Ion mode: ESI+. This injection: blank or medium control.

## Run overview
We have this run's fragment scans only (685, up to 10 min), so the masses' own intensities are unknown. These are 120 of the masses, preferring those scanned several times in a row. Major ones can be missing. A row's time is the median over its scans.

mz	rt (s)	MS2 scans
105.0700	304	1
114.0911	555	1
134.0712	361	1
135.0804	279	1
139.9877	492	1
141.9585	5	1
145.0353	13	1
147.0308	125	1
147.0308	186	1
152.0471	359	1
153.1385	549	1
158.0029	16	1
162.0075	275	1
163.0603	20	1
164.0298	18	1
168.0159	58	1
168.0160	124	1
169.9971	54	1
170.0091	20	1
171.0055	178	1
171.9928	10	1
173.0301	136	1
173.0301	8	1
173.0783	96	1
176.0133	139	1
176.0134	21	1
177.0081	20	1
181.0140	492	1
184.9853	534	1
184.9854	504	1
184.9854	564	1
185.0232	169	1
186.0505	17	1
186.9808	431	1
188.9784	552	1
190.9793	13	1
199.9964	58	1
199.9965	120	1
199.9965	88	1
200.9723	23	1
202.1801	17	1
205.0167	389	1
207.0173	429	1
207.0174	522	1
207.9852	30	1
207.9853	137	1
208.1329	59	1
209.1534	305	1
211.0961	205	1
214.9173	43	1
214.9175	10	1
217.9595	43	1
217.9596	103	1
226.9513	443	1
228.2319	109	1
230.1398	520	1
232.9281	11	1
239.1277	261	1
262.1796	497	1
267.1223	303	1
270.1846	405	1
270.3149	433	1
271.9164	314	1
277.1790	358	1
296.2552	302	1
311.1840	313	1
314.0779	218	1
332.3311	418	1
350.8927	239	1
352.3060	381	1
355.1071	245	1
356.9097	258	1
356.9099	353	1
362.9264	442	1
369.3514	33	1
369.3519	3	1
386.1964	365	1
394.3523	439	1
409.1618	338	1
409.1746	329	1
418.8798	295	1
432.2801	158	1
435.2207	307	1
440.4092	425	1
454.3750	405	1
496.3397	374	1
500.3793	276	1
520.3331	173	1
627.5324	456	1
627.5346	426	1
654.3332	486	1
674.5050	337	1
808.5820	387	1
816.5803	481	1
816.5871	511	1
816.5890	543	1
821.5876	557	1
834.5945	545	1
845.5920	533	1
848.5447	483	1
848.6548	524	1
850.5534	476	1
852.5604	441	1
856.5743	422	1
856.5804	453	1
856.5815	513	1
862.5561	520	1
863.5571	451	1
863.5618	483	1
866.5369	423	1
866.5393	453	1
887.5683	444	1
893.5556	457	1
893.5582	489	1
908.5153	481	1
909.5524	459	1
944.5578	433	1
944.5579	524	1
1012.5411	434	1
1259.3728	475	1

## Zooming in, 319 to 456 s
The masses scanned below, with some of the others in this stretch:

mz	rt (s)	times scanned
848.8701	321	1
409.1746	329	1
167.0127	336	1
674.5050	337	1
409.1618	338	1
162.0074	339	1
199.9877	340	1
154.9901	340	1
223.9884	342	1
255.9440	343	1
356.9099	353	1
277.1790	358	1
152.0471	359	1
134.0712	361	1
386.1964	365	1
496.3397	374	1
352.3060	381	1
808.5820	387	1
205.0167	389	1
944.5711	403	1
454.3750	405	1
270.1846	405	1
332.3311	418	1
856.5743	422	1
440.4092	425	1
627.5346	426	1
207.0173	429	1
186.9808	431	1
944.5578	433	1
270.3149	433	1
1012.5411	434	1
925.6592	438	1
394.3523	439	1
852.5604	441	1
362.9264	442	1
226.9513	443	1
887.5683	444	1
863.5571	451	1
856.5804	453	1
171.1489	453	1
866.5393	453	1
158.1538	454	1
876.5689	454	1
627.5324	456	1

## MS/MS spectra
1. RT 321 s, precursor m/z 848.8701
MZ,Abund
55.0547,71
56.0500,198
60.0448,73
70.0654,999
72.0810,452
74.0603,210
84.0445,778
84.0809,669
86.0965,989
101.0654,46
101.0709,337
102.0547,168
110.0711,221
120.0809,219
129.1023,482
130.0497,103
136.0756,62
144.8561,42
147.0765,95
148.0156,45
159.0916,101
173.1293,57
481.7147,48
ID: Unknown.

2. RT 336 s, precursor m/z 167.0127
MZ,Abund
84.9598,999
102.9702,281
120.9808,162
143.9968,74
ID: Reads as inorganic or metal-containing ion.

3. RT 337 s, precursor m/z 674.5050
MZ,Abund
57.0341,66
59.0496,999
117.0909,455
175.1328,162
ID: Assigned product ions: 175.1328 C9H19O3+, 117.0909 C6H13O2+, 59.0496 C3H7O+, 57.0341 C3H5O+. Likely PPG (11), CC(O)COC(C)COC(C)COC(C)COC(C)COC(C)COC(C)COC(C)COC(C)COC(C)COC(C)CO (C33H68O12, [M+NH4]+). Class: Organooxygen compounds.
Candidates for C33H68O12 [M+NH4]+, with the chance of each: PPG (11), CC(O)COC(C)COC(C)COC(C)COC(C)COC(C)COC(C)COC(C)COC(C)COC(C)COC(C)CO, p=0.83; not listed, p=0.17

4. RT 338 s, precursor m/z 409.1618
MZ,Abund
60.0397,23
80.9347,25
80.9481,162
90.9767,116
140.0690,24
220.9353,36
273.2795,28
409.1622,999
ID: Ion formula C22H26NaO6+; adduct and structure open. Another ion of the same compound would help confirm this.

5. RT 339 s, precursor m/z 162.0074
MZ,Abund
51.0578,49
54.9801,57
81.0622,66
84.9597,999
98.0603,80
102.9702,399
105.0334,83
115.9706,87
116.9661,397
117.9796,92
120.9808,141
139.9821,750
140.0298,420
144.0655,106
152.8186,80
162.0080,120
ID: Reads as inorganic or metal-containing ion. A better scan would help confirm this.

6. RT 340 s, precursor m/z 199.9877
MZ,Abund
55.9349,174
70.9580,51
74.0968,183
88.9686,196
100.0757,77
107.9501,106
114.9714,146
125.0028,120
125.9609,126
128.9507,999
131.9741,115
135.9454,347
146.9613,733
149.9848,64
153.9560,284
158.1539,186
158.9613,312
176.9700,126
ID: Reads as inorganic or metal-containing ion.

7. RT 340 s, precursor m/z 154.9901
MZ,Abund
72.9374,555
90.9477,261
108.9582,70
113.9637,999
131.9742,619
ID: Reads as inorganic or metal-containing ion.

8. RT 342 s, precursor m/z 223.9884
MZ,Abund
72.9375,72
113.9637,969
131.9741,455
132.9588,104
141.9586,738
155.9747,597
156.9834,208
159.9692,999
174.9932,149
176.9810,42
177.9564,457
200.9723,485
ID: Reads as inorganic or metal-containing ion.

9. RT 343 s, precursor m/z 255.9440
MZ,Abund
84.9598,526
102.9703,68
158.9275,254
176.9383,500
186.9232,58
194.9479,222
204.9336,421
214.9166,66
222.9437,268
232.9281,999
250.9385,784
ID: Reads as inorganic or metal-containing ion.

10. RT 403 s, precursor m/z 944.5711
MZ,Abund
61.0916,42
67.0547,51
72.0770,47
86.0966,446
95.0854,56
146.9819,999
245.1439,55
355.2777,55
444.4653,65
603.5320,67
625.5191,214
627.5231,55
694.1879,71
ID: No confident match or formula.

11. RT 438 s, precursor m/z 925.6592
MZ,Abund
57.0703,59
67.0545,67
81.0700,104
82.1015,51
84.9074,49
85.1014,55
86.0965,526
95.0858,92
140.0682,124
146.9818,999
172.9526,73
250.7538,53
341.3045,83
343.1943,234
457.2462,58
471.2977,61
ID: Unassigned.

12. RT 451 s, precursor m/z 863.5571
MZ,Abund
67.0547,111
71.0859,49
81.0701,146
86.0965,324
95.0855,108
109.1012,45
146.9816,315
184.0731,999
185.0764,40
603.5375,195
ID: Unassigned.

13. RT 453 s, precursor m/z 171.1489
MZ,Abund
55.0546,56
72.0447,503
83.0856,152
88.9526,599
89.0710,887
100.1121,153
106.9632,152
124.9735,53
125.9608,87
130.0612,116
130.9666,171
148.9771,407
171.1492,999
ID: C9H19N2O+; most likely C9H18N2O as [M+H]+. No structure assigned.
Candidates for C9H18N2O [M+H]+, with the chance of each: 3-Cyclohexyl-1,1-dimethylurea, CN(C)C(=O)NC1CCCCC1, p=0.32; 1-Cyclohexyl-3-ethylurea, CCNC(=O)NC1CCCCC1, p=0.04; not listed, p=0.64

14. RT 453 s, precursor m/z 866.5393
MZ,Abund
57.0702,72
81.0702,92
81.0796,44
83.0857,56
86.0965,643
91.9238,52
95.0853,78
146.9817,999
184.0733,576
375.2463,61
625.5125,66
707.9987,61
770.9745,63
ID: No confident match or formula.

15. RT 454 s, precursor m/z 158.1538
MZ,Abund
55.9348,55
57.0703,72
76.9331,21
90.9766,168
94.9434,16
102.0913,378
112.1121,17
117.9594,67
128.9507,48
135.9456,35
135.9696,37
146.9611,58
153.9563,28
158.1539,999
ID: C9H20NO+; most likely C9H19NO as [M+H]+. No structure assigned. A better scan would help confirm this.

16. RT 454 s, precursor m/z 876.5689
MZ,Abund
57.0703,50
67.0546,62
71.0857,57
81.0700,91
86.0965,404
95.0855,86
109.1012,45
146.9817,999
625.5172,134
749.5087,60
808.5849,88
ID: Unknown.

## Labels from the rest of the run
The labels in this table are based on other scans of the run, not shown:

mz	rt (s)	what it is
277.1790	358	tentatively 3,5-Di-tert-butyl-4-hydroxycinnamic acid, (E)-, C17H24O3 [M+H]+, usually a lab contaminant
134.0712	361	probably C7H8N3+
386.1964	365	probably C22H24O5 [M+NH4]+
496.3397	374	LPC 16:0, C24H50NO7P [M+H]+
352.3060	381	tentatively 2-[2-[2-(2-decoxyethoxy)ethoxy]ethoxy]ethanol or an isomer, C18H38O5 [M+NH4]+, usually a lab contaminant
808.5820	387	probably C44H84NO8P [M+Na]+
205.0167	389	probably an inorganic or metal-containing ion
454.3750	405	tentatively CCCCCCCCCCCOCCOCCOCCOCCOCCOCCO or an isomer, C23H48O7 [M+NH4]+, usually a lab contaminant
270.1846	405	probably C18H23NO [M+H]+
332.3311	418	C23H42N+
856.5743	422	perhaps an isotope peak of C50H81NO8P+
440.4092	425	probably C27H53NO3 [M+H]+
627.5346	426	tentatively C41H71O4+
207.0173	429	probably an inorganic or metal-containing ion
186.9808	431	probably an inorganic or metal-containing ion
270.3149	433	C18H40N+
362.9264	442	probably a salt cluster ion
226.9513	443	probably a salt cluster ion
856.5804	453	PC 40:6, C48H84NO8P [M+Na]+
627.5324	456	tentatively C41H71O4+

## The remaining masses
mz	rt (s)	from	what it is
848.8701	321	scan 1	unlabelled
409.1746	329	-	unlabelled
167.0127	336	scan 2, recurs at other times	probably an inorganic or metal-containing ion (perhaps background, or a peak's tail)
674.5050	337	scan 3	likely PPG (11), C33H68O12 [M+NH4]+, usually a lab contaminant
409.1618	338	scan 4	probably C22H26NaO6+
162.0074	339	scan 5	probably an inorganic or metal-containing ion
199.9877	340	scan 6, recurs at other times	probably an inorganic or metal-containing ion (perhaps background, or a peak's tail)
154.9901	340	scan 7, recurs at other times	probably an inorganic or metal-containing ion (perhaps background, or a peak's tail)
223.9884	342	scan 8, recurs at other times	probably an inorganic or metal-containing ion (perhaps background, or a peak's tail)
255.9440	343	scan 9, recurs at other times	probably an inorganic or metal-containing ion (perhaps background, or a peak's tail)
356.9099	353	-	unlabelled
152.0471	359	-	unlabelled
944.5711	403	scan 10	unlabelled
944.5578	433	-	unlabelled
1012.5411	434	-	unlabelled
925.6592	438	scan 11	unlabelled
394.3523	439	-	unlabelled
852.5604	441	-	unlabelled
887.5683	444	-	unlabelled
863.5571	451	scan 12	unlabelled
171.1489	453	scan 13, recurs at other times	probably C9H18N2O [M+H]+ (perhaps background, or a peak's tail)
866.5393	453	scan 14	unlabelled
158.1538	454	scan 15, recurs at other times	probably C9H19NO [M+H]+ (perhaps background, or a peak's tail)
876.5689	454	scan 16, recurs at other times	unlabelled (perhaps background, or a peak's tail)